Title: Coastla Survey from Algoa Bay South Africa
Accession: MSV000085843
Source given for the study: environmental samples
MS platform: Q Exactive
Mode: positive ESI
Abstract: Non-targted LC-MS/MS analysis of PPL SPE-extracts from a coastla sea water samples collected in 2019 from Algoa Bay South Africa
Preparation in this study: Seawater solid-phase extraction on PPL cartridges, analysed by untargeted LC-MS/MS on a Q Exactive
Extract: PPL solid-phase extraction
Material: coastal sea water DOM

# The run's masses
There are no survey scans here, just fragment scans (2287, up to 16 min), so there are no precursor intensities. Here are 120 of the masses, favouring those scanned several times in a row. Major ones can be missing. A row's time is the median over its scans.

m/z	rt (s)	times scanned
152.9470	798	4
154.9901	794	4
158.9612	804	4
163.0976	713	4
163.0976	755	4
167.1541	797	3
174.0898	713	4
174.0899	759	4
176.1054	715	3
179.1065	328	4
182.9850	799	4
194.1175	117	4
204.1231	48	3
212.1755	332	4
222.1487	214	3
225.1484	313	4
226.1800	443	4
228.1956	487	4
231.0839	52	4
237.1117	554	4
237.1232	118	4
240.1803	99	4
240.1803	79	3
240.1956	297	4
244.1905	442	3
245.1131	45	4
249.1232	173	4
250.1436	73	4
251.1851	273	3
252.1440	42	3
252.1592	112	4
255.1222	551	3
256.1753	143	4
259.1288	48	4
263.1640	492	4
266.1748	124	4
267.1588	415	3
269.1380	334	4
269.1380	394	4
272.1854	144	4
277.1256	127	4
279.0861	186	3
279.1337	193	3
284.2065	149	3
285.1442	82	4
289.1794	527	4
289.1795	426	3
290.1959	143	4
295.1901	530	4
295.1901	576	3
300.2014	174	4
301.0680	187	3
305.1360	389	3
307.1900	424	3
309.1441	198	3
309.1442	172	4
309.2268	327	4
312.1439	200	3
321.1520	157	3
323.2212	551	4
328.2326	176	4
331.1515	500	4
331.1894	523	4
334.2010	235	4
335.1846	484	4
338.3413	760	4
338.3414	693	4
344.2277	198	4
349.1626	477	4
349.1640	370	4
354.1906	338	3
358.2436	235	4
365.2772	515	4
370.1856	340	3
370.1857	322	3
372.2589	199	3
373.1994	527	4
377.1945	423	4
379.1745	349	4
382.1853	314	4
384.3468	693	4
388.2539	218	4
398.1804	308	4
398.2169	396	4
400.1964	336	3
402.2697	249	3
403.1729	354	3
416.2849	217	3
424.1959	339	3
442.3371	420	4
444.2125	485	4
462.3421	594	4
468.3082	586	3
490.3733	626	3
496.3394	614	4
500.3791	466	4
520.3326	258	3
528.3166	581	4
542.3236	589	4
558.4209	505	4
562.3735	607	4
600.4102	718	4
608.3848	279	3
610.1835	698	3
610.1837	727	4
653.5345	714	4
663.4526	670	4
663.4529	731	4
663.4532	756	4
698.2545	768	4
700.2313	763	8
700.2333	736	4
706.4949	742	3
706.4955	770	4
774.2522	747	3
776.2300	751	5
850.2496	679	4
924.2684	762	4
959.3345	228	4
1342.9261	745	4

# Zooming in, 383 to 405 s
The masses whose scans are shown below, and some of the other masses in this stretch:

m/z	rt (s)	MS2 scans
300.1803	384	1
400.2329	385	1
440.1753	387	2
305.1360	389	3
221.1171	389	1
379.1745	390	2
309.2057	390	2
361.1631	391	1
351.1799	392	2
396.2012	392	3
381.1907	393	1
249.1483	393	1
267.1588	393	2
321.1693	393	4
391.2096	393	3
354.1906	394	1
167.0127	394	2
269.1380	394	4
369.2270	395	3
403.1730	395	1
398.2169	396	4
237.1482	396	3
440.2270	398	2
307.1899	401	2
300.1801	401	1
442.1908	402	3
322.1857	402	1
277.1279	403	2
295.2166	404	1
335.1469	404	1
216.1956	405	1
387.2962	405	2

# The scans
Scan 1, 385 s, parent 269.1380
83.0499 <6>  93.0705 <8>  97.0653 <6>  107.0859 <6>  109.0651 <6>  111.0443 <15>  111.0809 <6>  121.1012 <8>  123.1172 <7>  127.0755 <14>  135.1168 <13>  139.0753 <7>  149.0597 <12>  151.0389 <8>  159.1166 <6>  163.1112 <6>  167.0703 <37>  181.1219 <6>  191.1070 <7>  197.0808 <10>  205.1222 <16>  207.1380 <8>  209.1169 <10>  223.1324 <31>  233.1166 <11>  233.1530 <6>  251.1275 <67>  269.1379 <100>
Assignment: C14H21O5+; most likely C14H20O5 as [M+H]+. No structure assigned.
Peak formulas, by exact mass:
- 269.1379: C14H21O5+ precursor
- 251.1275: C14H19O4+
- 223.1324: C13H19O3+
- 209.1169: C12H17O3+
- 207.1380: C13H19O2+
- 205.1222: C13H17O2+
- 197.0808: C10H13O4+
- 191.1070: C12H15O2+
- 181.1219: C11H17O2+
- 167.0703: C9H11O3+
- 163.1112: C11H15O+
- 159.1166: C12H15+
- 151.0389: C8H7O3+
- 149.0597: C9H9O2+
- 139.0753: C8H11O2+
- 135.1168: C10H15+
- 127.0755: C7H11O2+
- 123.1172: C9H15+
- 121.1012: C9H13+
- 111.0809: C7H11O+
- 111.0443: C6H7O2+
- 109.0651: C7H9O+
- 107.0859: C8H11+
- 97.0653: C6H9O+
- 93.0705: C7H9+
- 83.0499: C5H7O+

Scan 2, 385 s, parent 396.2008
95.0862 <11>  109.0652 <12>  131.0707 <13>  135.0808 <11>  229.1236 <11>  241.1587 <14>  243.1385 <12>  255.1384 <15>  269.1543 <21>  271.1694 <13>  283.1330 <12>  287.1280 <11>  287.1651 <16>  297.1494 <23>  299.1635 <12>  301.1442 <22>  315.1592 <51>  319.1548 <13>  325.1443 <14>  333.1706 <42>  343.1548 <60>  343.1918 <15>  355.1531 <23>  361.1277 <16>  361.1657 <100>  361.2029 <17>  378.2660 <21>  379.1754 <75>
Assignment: C20H30NO7+; most likely C20H26O7 as [M+NH4]+. No structure assigned.
Peak formulas, by exact mass:
- 379.1754: C20H27O7+
- 361.1657: C20H25O6+
- 343.1548: C20H23O5+
- 333.1706: C19H25O5+
- 325.1443: C20H21O4+
- 319.1548: C18H23O5+
- 315.1592: C19H23O4+
- 301.1442: C18H21O4+
- 297.1494: C19H21O3+
- 287.1651: C18H23O3+
- 287.1280: C17H19O4+
- 283.1330: C18H19O3+
- 271.1694: C18H23O2+
- 269.1543: C18H21O2+
- 255.1384: C17H19O2+
- 243.1385: C16H19O2+
- 241.1587: C17H21O+
- 229.1236: C15H17O2+
- 135.0808: C9H11O+
- 131.0707: C6H11O3+
- 109.0652: C7H9O+
- 95.0862: C7H11+

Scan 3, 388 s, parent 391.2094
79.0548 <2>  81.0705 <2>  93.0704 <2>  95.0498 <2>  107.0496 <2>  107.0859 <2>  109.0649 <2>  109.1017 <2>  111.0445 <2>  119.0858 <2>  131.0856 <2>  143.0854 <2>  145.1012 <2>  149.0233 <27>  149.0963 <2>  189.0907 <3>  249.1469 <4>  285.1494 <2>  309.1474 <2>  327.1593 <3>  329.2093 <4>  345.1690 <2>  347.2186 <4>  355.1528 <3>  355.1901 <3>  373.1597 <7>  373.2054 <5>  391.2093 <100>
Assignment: Ion formula probably C20H32NaO6+.
Peak formulas, by exact mass:
- 391.2093: C20H32NaO6+ precursor
- 345.1690: C18H26NaO5+
- 329.2093: C19H30NaO3+
- 285.1494: C18H21O3+
- 249.1469: C13H22NaO3+
- 189.0907: C12H13O2+
- 149.0963: C10H13O+
- 149.0233: C8H5O3+
- 145.1012: C11H13+
- 143.0854: C11H11+
- 131.0856: C10H11+
- 119.0858: C9H11+
- 111.0445: C6H7O2+
- 109.1017: C8H13+
- 109.0649: C7H9O+
- 107.0859: C8H11+
- 107.0496: C7H7O+
- 95.0498: C6H7O+
- 93.0704: C7H9+
- 81.0705: C6H9+
- 79.0548: C6H7+

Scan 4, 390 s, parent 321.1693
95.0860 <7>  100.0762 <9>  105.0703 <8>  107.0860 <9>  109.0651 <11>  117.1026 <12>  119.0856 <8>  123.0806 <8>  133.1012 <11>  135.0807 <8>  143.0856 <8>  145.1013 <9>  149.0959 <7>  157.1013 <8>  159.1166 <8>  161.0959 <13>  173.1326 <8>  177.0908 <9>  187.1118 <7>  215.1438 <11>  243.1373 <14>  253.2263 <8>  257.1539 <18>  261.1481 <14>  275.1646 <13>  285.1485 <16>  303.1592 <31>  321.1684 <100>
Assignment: C18H25O5+; most likely C18H24O5 as [M+H]+. No structure assigned.
Peak formulas, by exact mass:
- 321.1684: C18H25O5+ precursor
- 303.1592: C18H23O4+
- 285.1485: C18H21O3+
- 275.1646: C17H23O3+
- 261.1481: C16H21O3+
- 257.1539: C17H21O2+
- 215.1438: C15H19O+
- 187.1118: C13H15O+
- 177.0908: C11H13O2+
- 173.1326: C13H17+
- 161.0959: C11H13O+
- 159.1166: C12H15+
- 157.1013: C12H13+
- 149.0959: C10H13O+
- 145.1013: C11H13+
- 143.0856: C11H11+
- 135.0807: C9H11O+
- 133.1012: C10H13+
- 123.0806: C8H11O+
- 119.0856: C9H11+
- 109.0651: C7H9O+
- 107.0860: C8H11+
- 105.0703: C8H9+
- 95.0860: C7H11+

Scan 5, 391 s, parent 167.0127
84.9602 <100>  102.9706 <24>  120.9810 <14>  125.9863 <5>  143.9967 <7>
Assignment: Likely inorganic or metal-containing ion.

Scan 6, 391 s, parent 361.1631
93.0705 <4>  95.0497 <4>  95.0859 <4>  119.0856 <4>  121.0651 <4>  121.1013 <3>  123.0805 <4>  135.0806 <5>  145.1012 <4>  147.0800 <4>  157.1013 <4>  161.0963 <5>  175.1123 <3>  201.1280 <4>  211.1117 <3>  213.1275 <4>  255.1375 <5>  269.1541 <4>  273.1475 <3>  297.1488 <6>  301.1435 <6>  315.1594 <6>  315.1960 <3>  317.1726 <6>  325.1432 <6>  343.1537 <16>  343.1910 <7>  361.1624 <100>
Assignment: Ion formula probably C18H26NaO6+.
Peak formulas, by exact mass:
- 361.1624: C18H26NaO6+ precursor
- 317.1726: C17H26NaO4+
- 301.1435: C18H21O4+
- 273.1475: C15H22NaO3+
- 269.1541: C18H21O2+
- 213.1275: C15H17O+
- 211.1117: C15H15O+
- 201.1280: C14H17O+
- 175.1123: C12H15O+
- 161.0963: C11H13O+
- 157.1013: C12H13+
- 147.0800: C10H11O+
- 145.1012: C11H13+
- 135.0806: C9H11O+
- 123.0805: C8H11O+
- 121.1013: C9H13+
- 121.0651: C8H9O+
- 119.0856: C9H11+
- 95.0859: C7H11+
- 95.0497: C6H7O+
- 93.0705: C7H9+

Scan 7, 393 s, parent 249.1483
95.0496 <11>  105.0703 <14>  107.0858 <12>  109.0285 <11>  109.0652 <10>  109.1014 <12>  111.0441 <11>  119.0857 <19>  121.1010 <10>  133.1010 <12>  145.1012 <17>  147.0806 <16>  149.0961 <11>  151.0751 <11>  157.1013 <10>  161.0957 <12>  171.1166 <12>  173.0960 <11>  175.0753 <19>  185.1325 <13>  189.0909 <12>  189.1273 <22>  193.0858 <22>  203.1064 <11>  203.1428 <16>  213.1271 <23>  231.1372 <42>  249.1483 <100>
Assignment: C15H21O3+; most likely C15H20O3 as [M+H]+. No structure assigned.
Peak formulas, by exact mass:
- 249.1483: C15H21O3+ precursor
- 213.1271: C15H17O+
- 203.1428: C14H19O+
- 203.1064: C13H15O2+
- 193.0858: C11H13O3+
- 189.1273: C13H17O+
- 189.0909: C12H13O2+
- 185.1325: C14H17+
- 175.0753: C11H11O2+
- 173.0960: C12H13O+
- 171.1166: C13H15+
- 161.0957: C11H13O+
- 157.1013: C12H13+
- 151.0751: C9H11O2+
- 149.0961: C10H13O+
- 147.0806: C10H11O+
- 145.1012: C11H13+
- 133.1010: C10H13+
- 121.1010: C9H13+
- 119.0857: C9H11+
- 111.0441: C6H7O2+
- 109.1014: C8H13+
- 109.0652: C7H9O+
- 109.0285: C6H5O2+
- 107.0858: C8H11+
- 105.0703: C8H9+
- 95.0496: C6H7O+

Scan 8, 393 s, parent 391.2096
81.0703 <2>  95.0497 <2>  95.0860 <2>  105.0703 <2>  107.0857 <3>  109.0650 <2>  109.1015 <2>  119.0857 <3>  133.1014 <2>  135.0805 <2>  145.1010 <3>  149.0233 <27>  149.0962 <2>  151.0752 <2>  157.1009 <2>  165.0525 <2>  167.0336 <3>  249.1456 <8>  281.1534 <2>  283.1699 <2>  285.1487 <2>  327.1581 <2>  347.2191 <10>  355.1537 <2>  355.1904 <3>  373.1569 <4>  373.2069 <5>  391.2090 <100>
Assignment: Ion formula probably C20H32NaO6+.
Peak formulas, by exact mass:
- 391.2090: C20H32NaO6+ precursor
- 347.2191: C19H32NaO4+
- 285.1487: C18H21O3+
- 283.1699: C19H23O2+
- 281.1534: C19H21O2+
- 167.0336: C8H7O4+
- 165.0525: C7H10NaO3+
- 157.1009: C12H13+
- 151.0752: C9H11O2+
- 149.0962: C10H13O+
- 149.0233: C8H5O3+
- 145.1010: C11H13+
- 135.0805: C9H11O+
- 133.1014: C10H13+
- 119.0857: C9H11+
- 109.1015: C8H13+
- 109.0650: C7H9O+
- 107.0857: C8H11+
- 105.0703: C8H9+
- 95.0860: C7H11+
- 95.0497: C6H7O+
- 81.0703: C6H9+

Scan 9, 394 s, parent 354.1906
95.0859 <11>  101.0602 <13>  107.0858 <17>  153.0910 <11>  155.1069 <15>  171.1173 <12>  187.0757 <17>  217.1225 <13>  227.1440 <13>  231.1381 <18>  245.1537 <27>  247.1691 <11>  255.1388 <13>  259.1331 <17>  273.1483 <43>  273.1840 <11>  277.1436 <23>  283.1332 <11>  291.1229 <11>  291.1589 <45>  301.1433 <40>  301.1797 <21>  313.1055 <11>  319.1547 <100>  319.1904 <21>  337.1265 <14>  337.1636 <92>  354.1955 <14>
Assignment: C18H28NO6+; most likely C18H24O6 as [M+NH4]+. No structure assigned.
Peak formulas, by exact mass:
- 354.1955: C18H28NO6+ precursor
- 319.1547: C18H23O5+
- 301.1433: C18H21O4+
- 291.1589: C17H23O4+
- 291.1229: C16H19O5+
- 283.1332: C18H19O3+
- 277.1436: C16H21O4+
- 273.1483: C17H21O3+
- 259.1331: C16H19O3+
- 255.1388: C17H19O2+
- 247.1691: C16H23O2+
- 245.1537: C16H21O2+
- 231.1381: C15H19O2+
- 227.1440: C16H19O+
- 217.1225: C14H17O2+
- 187.0757: C12H11O2+
- 171.1173: C13H15+
- 155.1069: C9H15O2+
- 153.0910: C9H13O2+
- 107.0858: C8H11+
- 101.0602: C5H9O2+
- 95.0859: C7H11+

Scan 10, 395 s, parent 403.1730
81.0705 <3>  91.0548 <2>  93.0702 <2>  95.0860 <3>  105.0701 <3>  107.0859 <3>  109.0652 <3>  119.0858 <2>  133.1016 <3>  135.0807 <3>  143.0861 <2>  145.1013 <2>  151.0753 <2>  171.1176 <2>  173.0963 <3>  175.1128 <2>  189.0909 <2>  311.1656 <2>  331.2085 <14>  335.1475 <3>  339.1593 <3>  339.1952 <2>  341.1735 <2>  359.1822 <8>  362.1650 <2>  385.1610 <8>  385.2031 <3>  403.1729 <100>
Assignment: Ion formula probably C20H28NaO7+.
Peak formulas, by exact mass:
- 403.1729: C20H28NaO7+ precursor
- 341.1735: C19H26NaO4+
- 335.1475: C16H24NaO6+
- 311.1656: C20H23O3+
- 189.0909: C12H13O2+
- 175.1128: C12H15O+
- 173.0963: C12H13O+
- 171.1176: C13H15+
- 151.0753: C9H11O2+
- 145.1013: C11H13+
- 143.0861: C11H11+
- 135.0807: C9H11O+
- 133.1016: C10H13+
- 119.0858: C9H11+
- 109.0652: C7H9O+
- 107.0859: C8H11+
- 105.0701: C8H9+
- 95.0860: C7H11+
- 93.0702: C7H9+
- 91.0548: C7H7+
- 81.0705: C6H9+
Possible structures for C20H28O7 [M+Na]+ (probability):
- Chaparrin, CC1=CC(O)C(O)C2(C)C1CC1OC(=O)CC3C(C)C(O)C4(O)OCC13C42 0.10
- not listed 0.90

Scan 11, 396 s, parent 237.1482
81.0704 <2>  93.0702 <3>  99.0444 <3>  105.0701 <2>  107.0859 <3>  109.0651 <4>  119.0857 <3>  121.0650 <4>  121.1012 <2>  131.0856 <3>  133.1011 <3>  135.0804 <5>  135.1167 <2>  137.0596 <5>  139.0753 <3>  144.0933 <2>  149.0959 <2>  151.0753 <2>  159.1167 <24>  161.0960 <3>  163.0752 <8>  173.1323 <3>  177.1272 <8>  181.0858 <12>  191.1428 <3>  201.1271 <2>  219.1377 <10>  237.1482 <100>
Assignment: C14H21O3+; most likely C14H20O3 as [M+H]+. No structure assigned.
Peak formulas, by exact mass:
- 237.1482: C14H21O3+ precursor
- 219.1377: C14H19O2+
- 201.1271: C14H17O+
- 191.1428: C13H19O+
- 181.0858: C10H13O3+
- 177.1272: C12H17O+
- 173.1323: C13H17+
- 163.0752: C10H11O2+
- 161.0960: C11H13O+
- 159.1167: C12H15+
- 151.0753: C9H11O2+
- 149.0959: C10H13O+
- 139.0753: C8H11O2+
- 137.0596: C8H9O2+
- 135.1167: C10H15+
- 135.0804: C9H11O+
- 133.1011: C10H13+
- 131.0856: C10H11+
- 121.1012: C9H13+
- 121.0650: C8H9O+
- 119.0857: C9H11+
- 109.0651: C7H9O+
- 107.0859: C8H11+
- 105.0701: C8H9+
- 99.0444: C5H7O2+
- 93.0702: C7H9+
- 81.0704: C6H9+

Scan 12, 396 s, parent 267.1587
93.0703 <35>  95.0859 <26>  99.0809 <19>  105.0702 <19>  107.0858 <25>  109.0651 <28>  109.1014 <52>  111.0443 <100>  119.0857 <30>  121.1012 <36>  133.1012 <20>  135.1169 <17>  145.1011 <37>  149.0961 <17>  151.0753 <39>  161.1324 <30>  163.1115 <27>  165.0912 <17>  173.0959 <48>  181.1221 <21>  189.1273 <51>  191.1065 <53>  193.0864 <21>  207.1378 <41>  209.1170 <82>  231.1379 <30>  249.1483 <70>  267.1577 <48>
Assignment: C15H23O4+; most likely C15H22O4 as [M+H]+. No structure assigned.
Peak formulas, by exact mass:
- 267.1577: C15H23O4+ precursor
- 249.1483: C15H21O3+
- 231.1379: C15H19O2+
- 209.1170: C12H17O3+
- 207.1378: C13H19O2+
- 193.0864: C11H13O3+
- 191.1065: C12H15O2+
- 189.1273: C13H17O+
- 181.1221: C11H17O2+
- 173.0959: C12H13O+
- 165.0912: C10H13O2+
- 163.1115: C11H15O+
- 161.1324: C12H17+
- 151.0753: C9H11O2+
- 149.0961: C10H13O+
- 145.1011: C11H13+
- 135.1169: C10H15+
- 133.1012: C10H13+
- 121.1012: C9H13+
- 119.0857: C9H11+
- 111.0443: C6H7O2+
- 109.1014: C8H13+
- 109.0651: C7H9O+
- 107.0858: C8H11+
- 105.0702: C8H9+
- 99.0809: C6H11O+
- 95.0859: C7H11+
- 93.0703: C7H9+

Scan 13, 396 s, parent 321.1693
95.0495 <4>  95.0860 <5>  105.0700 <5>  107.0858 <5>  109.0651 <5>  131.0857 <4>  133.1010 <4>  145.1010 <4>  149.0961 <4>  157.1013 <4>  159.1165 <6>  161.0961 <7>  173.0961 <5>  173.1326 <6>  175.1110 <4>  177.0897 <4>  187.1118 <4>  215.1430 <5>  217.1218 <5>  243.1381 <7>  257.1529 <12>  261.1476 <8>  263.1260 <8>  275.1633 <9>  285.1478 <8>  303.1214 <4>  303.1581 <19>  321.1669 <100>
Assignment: Mass differences fit CH2O2 + H2O to 257.1529, C6H10O4 to 175.1110, C6H10O5 to 159.1165. By mass alone: 173.1326 C13H17+, 157.1013 C12H13+, 149.0961 C10H13O+, 145.1010 C11H13+, 133.1010 C10H13+, 131.0857 C10H11+, 109.0651 C7H9O+, 107.0858 C8H11+, 105.0700 C8H9+, 95.0860 C7H11+, 95.0495 C6H7O+. Formula: undetermined. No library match.

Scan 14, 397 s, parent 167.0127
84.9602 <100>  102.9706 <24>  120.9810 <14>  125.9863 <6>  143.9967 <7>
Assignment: Likely inorganic or metal-containing ion.

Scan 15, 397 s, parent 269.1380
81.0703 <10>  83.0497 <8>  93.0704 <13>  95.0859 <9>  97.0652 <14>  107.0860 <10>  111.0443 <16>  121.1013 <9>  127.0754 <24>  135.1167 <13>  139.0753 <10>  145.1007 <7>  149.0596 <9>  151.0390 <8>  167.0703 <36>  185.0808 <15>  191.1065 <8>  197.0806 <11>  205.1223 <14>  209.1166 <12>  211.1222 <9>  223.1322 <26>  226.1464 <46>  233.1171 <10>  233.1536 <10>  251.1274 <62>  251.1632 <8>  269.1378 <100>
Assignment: C14H21O5+; most likely C14H20O5 as [M+H]+. No structure assigned.
Peak formulas, by exact mass:
- 269.1378: C14H21O5+ precursor
- 251.1274: C14H19O4+
- 233.1171: C14H17O3+
- 205.1223: C13H17O2+
- 197.0806: C10H13O4+
- 191.1065: C12H15O2+
- 185.0808: C9H13O4+
- 167.0703: C9H11O3+
- 151.0390: C8H7O3+
- 149.0596: C9H9O2+
- 145.1007: C11H13+
- 139.0753: C8H11O2+
- 135.1167: C10H15+
- 127.0754: C7H11O2+
- 121.1013: C9H13+
- 111.0443: C6H7O2+
- 107.0860: C8H11+
- 97.0652: C6H9O+
- 95.0859: C7H11+
- 93.0704: C7H9+
- 83.0497: C5H7O+
- 81.0703: C6H9+

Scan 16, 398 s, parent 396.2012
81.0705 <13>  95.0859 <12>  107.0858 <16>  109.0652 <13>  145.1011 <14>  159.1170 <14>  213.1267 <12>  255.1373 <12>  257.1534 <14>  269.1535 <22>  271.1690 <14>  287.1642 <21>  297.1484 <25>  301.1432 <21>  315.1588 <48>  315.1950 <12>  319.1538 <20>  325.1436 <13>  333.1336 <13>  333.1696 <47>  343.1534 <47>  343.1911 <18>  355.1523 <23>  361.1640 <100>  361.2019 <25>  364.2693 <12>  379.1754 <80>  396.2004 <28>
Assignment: C20H30NO7+; most likely C20H26O7 as [M+NH4]+. No structure assigned.
Peak formulas, by exact mass:
- 396.2004: C20H30NO7+ precursor
- 379.1754: C20H27O7+
- 333.1696: C19H25O5+
- 333.1336: C18H21O6+
- 325.1436: C20H21O4+
- 319.1538: C18H23O5+
- 315.1588: C19H23O4+
- 301.1432: C18H21O4+
- 297.1484: C19H21O3+
- 287.1642: C18H23O3+
- 271.1690: C18H23O2+
- 269.1535: C18H21O2+
- 257.1534: C17H21O2+
- 159.1170: C12H15+
- 145.1011: C11H13+
- 109.0652: C7H9O+
- 107.0858: C8H11+
- 95.0859: C7H11+
- 81.0705: C6H9+

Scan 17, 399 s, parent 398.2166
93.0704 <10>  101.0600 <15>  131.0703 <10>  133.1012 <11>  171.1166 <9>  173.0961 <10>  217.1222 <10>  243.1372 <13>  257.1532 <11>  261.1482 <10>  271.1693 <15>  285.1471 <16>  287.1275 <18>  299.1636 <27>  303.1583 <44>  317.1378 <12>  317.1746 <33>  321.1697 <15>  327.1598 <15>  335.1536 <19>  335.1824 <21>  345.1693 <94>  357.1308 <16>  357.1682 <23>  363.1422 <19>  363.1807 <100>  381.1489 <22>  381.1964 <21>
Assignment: C20H32NO7+; most likely C20H28O7 as [M+NH4]+. No structure assigned.
Peak formulas, by exact mass:
- 363.1807: C20H27O6+
- 345.1693: C20H25O5+
- 327.1598: C20H23O4+
- 321.1697: C18H25O5+
- 317.1746: C19H25O4+
- 287.1275: C17H19O4+
- 271.1693: C18H23O2+
- 261.1482: C16H21O3+
- 257.1532: C17H21O2+
- 217.1222: C14H17O2+
- 173.0961: C12H13O+
- 171.1166: C13H15+
- 133.1012: C10H13+
- 131.0703: C6H11O3+
- 101.0600: C5H9O2+
- 93.0704: C7H9+

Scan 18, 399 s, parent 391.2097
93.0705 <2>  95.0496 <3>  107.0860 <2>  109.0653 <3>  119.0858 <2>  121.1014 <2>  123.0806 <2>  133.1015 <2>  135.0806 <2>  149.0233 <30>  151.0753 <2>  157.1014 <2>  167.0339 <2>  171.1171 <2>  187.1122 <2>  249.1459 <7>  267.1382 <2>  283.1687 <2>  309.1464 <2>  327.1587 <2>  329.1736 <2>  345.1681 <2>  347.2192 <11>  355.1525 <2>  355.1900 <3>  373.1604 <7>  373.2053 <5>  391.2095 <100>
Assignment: Ion formula probably C20H32NaO6+.
Peak formulas, by exact mass:
- 391.2095: C20H32NaO6+ precursor
- 347.2192: C19H32NaO4+
- 345.1681: C18H26NaO5+
- 329.1736: C18H26NaO4+
- 267.1382: C18H19O2+
- 249.1459: C13H22NaO3+
- 187.1122: C13H15O+
- 171.1171: C13H15+
- 167.0339: C8H7O4+
- 157.1014: C12H13+
- 151.0753: C9H11O2+
- 149.0233: C8H5O3+
- 135.0806: C9H11O+
- 133.1015: C10H13+
- 123.0806: C8H11O+
- 121.1014: C9H13+
- 119.0858: C9H11+
- 109.0653: C7H9O+
- 107.0860: C8H11+
- 95.0496: C6H7O+
- 93.0705: C7H9+

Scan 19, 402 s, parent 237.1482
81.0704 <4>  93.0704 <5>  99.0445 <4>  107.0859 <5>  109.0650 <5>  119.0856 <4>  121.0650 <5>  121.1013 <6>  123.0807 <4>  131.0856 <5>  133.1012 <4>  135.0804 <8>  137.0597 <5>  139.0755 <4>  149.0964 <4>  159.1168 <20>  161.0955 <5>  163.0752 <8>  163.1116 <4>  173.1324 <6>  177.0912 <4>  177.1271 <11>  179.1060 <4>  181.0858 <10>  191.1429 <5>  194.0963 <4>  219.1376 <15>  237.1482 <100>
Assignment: C14H21O3+; most likely C14H20O3 as [M+H]+. No structure assigned.
Peak formulas, by exact mass:
- 237.1482: C14H21O3+ precursor
- 219.1376: C14H19O2+
- 191.1429: C13H19O+
- 181.0858: C10H13O3+
- 177.1271: C12H17O+
- 177.0912: C11H13O2+
- 173.1324: C13H17+
- 163.1116: C11H15O+
- 163.0752: C10H11O2+
- 161.0955: C11H13O+
- 159.1168: C12H15+
- 149.0964: C10H13O+
- 139.0755: C8H11O2+
- 137.0597: C8H9O2+
- 135.0804: C9H11O+
- 133.1012: C10H13+
- 131.0856: C10H11+
- 123.0807: C8H11O+
- 121.1013: C9H13+
- 121.0650: C8H9O+
- 119.0856: C9H11+
- 109.0650: C7H9O+
- 107.0859: C8H11+
- 99.0445: C5H7O2+
- 93.0704: C7H9+
- 81.0704: C6H9+

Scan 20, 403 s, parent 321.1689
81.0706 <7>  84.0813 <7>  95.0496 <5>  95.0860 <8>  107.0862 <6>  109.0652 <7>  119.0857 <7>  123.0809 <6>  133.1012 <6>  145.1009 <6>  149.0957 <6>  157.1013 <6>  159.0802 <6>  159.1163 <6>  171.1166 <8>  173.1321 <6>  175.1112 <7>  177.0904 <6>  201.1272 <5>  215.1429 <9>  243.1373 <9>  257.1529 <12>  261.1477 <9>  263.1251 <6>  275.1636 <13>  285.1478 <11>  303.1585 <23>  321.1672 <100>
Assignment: Mass differences fit H2O to 303.1585, 2 H2O to 285.1478, CH2O2 to 275.1636, CH2O2 + H2O to 257.1529. By mass alone: 171.1166 C13H15+, 157.1013 C12H13+, 145.1009 C11H13+, 133.1012 C10H13+, 123.0809 C8H11O+, 119.0857 C9H11+, 109.0652 C7H9O+, 107.0862 C8H11+, 95.0860 C7H11+, 95.0496 C6H7O+, 84.0813 C5H10N+, 81.0706 C6H9+. Formula: undetermined. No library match.

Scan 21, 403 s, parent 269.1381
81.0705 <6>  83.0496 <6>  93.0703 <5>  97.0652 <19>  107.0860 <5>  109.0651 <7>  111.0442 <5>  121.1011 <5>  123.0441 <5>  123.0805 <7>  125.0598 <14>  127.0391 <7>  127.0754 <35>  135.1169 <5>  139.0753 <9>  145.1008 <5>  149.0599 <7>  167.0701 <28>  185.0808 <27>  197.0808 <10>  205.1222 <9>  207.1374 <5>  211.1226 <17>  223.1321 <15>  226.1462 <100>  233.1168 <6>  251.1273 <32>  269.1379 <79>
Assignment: Mass differences fit H2O to 251.1273, CH2O2 to 223.1321. By mass alone: 135.1169 C10H15+, 127.0754 C7H11O2+, 127.0391 C6H7O3+, 125.0598 C7H9O2+, 123.0805 C8H11O+, 111.0442 C6H7O2+, 109.0651 C7H9O+, 97.0652 C6H9O+, 83.0496 C5H7O+, 81.0705 C6H9+. Formula: undetermined. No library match.

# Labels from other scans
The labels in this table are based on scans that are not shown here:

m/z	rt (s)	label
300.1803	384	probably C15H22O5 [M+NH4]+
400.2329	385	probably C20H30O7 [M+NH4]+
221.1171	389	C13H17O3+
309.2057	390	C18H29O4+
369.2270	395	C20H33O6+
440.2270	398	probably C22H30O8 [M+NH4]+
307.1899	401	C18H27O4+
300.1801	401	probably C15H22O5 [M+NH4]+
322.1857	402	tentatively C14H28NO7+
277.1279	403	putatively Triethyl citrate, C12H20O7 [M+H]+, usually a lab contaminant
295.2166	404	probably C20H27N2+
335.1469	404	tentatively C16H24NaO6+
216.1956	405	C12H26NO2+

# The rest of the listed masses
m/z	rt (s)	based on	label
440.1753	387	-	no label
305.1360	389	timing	probably [M+Na]+ of the molecule that gives 300.1803 (C15H22O5)
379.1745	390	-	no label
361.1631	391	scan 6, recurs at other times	tentatively C18H26NaO6+ (perhaps background, or a peak's tail)
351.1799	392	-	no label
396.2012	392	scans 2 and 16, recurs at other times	probably C20H26O7 [M+NH4]+ (perhaps background, or a peak's tail)
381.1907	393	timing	probably [M+H]+ of the molecule that gives 398.2169 (C20H28O7)
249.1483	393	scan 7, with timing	probably [M+H-H2O]+ of the molecule that gives 267.1588 (C15H22O4)
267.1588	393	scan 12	probably C15H22O4 [M+H]+
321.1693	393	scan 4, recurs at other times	probably C18H24O5 [M+H]+ (perhaps background, or a peak's tail)
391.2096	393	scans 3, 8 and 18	tentatively C20H32NaO6+
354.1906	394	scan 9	probably C18H24O6 [M+NH4]+
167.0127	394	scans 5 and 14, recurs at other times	probably an inorganic or metal-containing ion (perhaps background, or a peak's tail)
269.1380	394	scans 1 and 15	probably C14H20O5 [M+H]+
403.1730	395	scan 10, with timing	probably [M+Na]+ of the molecule that gives 398.2169 (C20H28O7)
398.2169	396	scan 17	probably C20H28O7 [M+NH4]+
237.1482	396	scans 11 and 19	probably C14H20O3 [M+H]+
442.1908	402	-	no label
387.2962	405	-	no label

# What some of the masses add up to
- At 384 s, 2 masses probably come from one molecule, C15H22O5: 300.1803 [M+NH4]+ and 305.1360 [M+Na]+.
- At 393 s, 2 masses probably come from one molecule, C15H22O4: 267.1588 [M+H]+ and 249.1483 [M+H-H2O]+.
- At 396 s, 3 masses probably come from one molecule, C20H28O7: 398.2169 [M+NH4]+, 381.1907 [M+H]+ and 403.1730 [M+Na]+.